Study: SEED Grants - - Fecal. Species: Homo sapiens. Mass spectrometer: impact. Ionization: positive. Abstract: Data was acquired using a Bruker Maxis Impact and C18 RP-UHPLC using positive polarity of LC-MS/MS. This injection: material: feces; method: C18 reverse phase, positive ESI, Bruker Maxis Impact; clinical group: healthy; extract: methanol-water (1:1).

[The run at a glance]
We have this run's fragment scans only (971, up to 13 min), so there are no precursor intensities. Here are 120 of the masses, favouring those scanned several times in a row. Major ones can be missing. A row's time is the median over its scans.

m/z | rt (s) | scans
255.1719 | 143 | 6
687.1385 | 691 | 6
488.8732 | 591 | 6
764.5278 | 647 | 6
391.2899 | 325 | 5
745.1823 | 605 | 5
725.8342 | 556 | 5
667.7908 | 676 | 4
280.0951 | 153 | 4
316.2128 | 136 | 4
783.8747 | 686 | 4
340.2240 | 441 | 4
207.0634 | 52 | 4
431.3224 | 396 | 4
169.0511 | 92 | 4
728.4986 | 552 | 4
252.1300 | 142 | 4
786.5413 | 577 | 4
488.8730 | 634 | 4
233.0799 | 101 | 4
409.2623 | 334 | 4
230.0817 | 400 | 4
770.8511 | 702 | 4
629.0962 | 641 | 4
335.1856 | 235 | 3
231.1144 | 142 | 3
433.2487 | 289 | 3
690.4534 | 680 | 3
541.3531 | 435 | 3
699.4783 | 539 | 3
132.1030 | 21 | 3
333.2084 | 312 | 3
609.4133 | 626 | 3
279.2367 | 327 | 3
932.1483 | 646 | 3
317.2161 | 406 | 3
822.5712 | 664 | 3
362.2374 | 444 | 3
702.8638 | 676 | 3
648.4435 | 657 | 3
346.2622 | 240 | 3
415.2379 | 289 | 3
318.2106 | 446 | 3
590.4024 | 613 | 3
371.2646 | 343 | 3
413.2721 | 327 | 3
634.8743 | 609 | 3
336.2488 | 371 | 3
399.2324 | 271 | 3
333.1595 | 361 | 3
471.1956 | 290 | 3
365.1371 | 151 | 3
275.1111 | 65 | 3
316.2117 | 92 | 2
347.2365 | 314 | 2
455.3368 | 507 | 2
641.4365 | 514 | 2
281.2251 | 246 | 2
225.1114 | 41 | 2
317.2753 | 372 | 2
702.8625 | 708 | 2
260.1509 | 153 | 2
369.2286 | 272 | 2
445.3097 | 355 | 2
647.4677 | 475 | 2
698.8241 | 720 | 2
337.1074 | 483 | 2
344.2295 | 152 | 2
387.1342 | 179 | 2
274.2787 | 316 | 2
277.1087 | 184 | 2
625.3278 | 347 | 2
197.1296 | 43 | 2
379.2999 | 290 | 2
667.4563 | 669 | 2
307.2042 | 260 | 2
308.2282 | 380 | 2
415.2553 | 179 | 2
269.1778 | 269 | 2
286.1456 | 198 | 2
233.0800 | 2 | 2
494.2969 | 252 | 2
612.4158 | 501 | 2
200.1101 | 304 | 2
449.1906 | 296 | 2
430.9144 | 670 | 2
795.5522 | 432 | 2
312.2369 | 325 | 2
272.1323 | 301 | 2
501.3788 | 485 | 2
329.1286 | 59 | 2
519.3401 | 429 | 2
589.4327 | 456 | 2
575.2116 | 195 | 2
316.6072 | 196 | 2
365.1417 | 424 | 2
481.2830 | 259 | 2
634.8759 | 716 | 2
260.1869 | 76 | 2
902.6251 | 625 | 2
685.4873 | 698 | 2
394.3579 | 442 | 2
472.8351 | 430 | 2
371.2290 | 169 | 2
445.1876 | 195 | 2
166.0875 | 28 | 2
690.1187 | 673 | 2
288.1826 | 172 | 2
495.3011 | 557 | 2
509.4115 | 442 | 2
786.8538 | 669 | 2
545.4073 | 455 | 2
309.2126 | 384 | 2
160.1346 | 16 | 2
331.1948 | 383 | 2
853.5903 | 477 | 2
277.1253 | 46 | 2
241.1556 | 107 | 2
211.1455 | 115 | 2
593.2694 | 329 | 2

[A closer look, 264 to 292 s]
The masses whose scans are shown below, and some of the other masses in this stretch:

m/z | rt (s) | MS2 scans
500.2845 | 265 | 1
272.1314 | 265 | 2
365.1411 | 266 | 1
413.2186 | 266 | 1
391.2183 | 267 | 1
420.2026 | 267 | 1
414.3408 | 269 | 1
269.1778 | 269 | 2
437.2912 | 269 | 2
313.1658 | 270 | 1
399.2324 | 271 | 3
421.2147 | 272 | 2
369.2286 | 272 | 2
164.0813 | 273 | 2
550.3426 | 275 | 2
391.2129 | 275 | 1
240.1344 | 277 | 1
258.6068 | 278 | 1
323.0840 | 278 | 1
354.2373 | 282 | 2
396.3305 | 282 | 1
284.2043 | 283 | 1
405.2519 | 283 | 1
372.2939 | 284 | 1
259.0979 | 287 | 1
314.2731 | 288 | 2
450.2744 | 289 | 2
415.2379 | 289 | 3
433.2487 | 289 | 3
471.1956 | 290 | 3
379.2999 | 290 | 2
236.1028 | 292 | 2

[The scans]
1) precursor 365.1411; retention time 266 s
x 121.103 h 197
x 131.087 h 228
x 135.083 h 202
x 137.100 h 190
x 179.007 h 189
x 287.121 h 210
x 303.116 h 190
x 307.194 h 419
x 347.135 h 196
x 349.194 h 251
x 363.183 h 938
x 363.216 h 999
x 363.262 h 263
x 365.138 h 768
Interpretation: Ion formula probably C20H22NaO5+. Another ion of the same compound would help confirm this.

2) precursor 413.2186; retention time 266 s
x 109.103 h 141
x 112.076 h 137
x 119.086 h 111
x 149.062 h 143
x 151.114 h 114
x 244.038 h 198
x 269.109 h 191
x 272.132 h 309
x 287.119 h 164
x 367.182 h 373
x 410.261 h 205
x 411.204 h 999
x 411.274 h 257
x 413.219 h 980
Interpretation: Ion formula probably C19H34NaO8+. Another ion of the same compound would help confirm this. Some main peaks are unassigned, so the spectrum may be mixed.

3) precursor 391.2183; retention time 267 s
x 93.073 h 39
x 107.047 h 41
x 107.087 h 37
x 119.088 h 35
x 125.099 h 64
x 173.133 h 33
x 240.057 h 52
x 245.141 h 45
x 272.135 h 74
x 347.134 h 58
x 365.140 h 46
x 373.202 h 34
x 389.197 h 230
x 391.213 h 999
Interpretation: By mass alone: 107.087 C8H11+. Formula: undetermined. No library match.

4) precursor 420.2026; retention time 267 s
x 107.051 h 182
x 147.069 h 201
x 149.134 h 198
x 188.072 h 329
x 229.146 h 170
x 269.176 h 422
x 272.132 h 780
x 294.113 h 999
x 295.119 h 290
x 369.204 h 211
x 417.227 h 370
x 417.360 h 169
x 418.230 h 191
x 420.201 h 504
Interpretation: By mass alone: 149.134 C11H17+. Formula: undetermined. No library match.

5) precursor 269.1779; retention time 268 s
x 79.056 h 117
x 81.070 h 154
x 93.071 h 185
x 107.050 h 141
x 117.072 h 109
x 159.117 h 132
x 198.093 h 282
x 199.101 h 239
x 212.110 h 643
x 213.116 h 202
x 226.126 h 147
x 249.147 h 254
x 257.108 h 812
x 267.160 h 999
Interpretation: Ion formula probably C15H25O4+. This scan alone may not settle the call.

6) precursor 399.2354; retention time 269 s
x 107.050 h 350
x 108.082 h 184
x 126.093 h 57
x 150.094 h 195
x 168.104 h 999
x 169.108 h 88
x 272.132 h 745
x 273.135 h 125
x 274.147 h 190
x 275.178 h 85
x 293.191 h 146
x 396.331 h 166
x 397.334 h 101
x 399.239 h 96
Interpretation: By mass alone: 126.093 C7H12NO+, 108.082 C7H10N+. Formula: undetermined. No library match.

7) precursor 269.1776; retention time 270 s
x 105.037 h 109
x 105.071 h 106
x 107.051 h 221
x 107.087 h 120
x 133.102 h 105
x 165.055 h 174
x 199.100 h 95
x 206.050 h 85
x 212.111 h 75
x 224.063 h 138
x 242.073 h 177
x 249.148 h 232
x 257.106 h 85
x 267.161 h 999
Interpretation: Ion formula probably C15H25O4+. This scan alone may not settle the call.

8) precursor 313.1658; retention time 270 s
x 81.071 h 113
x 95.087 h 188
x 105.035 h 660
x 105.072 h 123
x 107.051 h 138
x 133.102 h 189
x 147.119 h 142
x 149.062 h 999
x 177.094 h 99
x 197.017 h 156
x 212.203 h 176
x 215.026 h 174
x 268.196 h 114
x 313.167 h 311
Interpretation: Mass differences fit C6H12O6 to 133.102. By mass alone: 95.087 C7H11+, 81.071 C6H9+. Formula: undetermined. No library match.

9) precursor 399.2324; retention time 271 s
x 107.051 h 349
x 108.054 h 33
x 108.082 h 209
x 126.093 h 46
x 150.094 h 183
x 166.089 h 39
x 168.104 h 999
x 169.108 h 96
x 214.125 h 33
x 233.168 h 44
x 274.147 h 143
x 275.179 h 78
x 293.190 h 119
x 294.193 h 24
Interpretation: C23H31N2O4+; most likely C23H30N2O4 as [M+H]+. No structure assigned.
Peak formulas, by exact mass: 107.051 = C7H7O+; 108.082 = C7H10N+; 126.093 = C7H12NO+; 150.094 = C9H12NO+; 233.168 = C14H21N2O+ (loss of C9H10O3); 274.147 = C16H20NO3+ (loss of C7H11NO)

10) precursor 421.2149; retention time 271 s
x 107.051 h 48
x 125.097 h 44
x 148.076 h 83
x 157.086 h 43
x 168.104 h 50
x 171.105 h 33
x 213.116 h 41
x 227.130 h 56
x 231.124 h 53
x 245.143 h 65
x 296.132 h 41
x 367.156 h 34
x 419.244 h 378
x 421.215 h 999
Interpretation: Comes out with scan 9, and together they fit one molecule, C23H30N2O4, as [M+H]+ there and [M+Na]+ here. So this ion is probably C23H30N2NaO4+.
Peak formulas, by exact mass: 107.051 = C7H7O+; 125.097 = C8H13O+; 148.076 = C9H10NO+; 157.086 = C8H13O3+; 168.104 = C9H14NO2+; 421.215 = C23H30N2NaO4+ (precursor)

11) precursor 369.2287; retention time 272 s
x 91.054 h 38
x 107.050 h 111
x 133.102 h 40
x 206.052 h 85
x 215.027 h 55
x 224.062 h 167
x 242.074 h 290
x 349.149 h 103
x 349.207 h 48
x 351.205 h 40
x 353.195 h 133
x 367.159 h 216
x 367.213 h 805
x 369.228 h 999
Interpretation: Ion formula probably C18H34NaO6+. Another ion of the same compound would help confirm this. Some main peaks are unassigned, so the spectrum may be mixed.

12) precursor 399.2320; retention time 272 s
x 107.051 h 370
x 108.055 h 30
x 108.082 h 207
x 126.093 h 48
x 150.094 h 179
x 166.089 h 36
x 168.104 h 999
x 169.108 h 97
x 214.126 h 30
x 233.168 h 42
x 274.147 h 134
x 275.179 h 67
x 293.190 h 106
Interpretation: C23H31N2O4+; most likely C23H30N2O4 as [M+H]+. No structure assigned. Some main peaks are unassigned, so the spectrum may be mixed.

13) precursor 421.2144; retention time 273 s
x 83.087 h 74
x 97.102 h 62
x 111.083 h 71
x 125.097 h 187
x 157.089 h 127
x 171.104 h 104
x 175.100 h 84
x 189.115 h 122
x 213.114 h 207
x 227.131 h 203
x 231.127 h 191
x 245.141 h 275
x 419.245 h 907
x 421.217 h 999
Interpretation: Elutes with scan 9, and the two masses fit one molecule, C23H30N2O4, as [M+H]+ there and [M+Na]+ here. Without that clue: By mass alone: 97.102 C7H13+, 83.087 C6H11+. Formula: undetermined. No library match.

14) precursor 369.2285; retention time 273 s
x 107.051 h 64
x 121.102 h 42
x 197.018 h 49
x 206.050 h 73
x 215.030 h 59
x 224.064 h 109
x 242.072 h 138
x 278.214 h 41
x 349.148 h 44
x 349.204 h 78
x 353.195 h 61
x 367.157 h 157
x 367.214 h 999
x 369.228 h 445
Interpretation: Ion formula probably C18H34NaO6+. Another ion of the same compound would help confirm this. Some main peaks are unassigned, so the spectrum may be mixed.

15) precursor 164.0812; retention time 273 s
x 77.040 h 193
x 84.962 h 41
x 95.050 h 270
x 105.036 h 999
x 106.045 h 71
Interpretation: Ion formula probably C8H10N3O+. Some main peaks are unassigned, so the spectrum may be mixed.

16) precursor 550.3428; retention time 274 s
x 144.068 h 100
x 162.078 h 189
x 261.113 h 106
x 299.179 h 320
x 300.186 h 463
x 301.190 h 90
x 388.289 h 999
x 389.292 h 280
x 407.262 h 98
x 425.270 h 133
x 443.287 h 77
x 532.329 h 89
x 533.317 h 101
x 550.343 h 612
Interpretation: Mass differences fit NH3 to 533.317, C6H10O5 to 388.289. Candidate ion formulas, none certain: C30H48NO8+ 0.35; C27H52NO8S+ 0.17; C36H44N3O2+ 0.16. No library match.

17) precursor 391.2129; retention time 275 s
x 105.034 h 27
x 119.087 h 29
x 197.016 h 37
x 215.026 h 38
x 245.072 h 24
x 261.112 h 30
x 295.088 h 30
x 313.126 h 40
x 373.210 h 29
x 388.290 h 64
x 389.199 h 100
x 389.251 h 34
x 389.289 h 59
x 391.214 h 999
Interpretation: Ion formula probably C20H32NaO6+. This scan alone may not settle the call.

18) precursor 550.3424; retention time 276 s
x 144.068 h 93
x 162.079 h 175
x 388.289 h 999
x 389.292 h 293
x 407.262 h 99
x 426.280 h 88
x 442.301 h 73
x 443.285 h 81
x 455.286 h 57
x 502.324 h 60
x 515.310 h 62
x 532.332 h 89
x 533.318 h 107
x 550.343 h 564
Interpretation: Mass differences fit NH3 to 533.318, C6H10O5 to 388.289. Candidate ion formulas, none certain: C36H44N3O2+ 0.41. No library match.

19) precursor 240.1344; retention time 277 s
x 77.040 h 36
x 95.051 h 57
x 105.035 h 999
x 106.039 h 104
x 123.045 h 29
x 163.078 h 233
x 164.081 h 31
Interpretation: Candidate ion formulas, none certain: C11H18N3O3+ 0.66. If right, neutral C11H17N3O3, [M+H]+. Assuming C11H18N3O3+: assigned product ions: 105.035 C7H5O+, 95.051 C6H7O+. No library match.

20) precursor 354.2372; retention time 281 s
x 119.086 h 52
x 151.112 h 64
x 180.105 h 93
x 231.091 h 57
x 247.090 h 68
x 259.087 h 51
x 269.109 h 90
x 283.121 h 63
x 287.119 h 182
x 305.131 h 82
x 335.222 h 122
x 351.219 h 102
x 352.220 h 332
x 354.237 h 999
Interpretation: Formula: undetermined. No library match.

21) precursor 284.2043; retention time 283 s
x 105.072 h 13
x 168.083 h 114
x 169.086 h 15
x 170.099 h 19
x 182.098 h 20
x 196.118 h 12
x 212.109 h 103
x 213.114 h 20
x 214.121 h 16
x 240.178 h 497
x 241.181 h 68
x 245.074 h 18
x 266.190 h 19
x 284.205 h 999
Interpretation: Candidate ion formulas, none certain: C16H30NOS+ 0.61; C19H26NO+ 0.39. If right, neutral C16H29NOS, [M+H]+. Assuming C16H30NOS+: fragment formulas: 240.178 C14H26NS+, 212.109 C11H18NOS+, 168.083 C9H14NS+. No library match.

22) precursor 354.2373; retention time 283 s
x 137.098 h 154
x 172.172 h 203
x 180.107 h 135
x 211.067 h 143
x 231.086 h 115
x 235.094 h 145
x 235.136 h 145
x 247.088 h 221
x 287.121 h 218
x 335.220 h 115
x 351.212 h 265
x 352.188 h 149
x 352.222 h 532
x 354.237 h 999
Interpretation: Formula: undetermined. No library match.

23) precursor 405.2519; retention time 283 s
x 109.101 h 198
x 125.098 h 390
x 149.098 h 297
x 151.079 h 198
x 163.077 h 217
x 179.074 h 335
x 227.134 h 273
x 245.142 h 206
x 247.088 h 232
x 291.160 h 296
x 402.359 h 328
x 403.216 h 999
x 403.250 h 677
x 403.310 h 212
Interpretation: Composition C20H37O8+; not identified further. This scan alone may not settle the call. Some main peaks are unassigned, so the spectrum may be mixed.

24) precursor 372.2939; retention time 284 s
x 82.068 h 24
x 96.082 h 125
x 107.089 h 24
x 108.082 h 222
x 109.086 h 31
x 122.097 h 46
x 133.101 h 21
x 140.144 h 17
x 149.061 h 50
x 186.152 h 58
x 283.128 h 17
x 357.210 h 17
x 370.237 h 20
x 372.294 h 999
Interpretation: By mass alone: 140.144 C9H18N+, 122.097 C8H12N+, 108.082 C7H10N+, 96.082 C6H10N+. Candidate ion formulas, none certain: C24H38NO2+ 0.16. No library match.

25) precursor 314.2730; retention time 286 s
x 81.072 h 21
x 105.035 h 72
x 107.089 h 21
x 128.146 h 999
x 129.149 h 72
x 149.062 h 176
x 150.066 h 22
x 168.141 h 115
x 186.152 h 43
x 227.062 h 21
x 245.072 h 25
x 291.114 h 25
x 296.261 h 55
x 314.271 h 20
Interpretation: Ion formula probably C18H36NO3+.
Peak formulas, by exact mass: 105.035 = C7H5O+; 128.146 = C8H18N+ (loss of C10H18O3); 296.261 = C18H34NO2+ (loss of H2O); 314.271 = C18H36NO3+ (precursor)

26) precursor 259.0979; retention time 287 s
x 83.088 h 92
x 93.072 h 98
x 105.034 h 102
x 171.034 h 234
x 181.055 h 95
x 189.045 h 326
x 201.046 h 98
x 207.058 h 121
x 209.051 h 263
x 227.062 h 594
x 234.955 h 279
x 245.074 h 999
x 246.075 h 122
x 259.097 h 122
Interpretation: Likely iron adduct ion: FeC9H24O3Na+. This scan alone may not settle the call.

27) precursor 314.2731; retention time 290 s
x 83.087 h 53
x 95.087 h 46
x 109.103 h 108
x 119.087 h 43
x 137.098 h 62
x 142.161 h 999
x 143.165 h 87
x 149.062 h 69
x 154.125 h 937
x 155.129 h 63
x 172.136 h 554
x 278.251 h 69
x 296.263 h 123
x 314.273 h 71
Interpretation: Ion formula probably C18H36NO3+. This scan alone may not settle the call. Some main peaks are unassigned, so the spectrum may be mixed.

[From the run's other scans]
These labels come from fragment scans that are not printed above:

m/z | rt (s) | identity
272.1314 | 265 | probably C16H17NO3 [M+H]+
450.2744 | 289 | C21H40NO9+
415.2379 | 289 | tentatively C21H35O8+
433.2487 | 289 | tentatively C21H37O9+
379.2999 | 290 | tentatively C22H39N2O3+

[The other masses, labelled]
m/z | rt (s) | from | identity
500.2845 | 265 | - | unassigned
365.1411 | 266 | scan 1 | tentatively C20H22NaO5+
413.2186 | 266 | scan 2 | tentatively C19H34NaO8+ (the spectrum may be mixed)
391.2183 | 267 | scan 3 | unassigned
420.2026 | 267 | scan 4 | unassigned
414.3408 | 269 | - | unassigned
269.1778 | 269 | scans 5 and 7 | tentatively C15H25O4+
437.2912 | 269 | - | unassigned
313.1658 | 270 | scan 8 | unassigned
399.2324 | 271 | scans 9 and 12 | probably C23H30N2O4 [M+H]+
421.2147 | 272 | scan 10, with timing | probably [M+Na]+ of the molecule that gives 399.2324 (C23H30N2O4)
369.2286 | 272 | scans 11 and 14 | tentatively C18H34NaO6+ (the spectrum may be mixed)
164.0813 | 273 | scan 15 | tentatively C8H10N3O+ (the spectrum may be mixed)
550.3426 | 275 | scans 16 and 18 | unassigned
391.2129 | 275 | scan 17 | tentatively C20H32NaO6+
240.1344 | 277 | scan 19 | unassigned
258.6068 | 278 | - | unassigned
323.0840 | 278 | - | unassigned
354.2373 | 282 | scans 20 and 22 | unassigned
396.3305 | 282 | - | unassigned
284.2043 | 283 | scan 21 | unassigned
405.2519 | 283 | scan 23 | probably C20H37O8+ (the spectrum may be mixed)
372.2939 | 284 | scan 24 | unassigned
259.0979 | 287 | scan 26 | probably an iron adduct ion
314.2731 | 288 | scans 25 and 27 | tentatively C18H36NO3+
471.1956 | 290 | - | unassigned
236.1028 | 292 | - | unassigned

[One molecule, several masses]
- At 271 s, 2 masses probably come from one molecule, C23H30N2O4: 399.2324 [M+H]+ and 421.2147 [M+Na]+.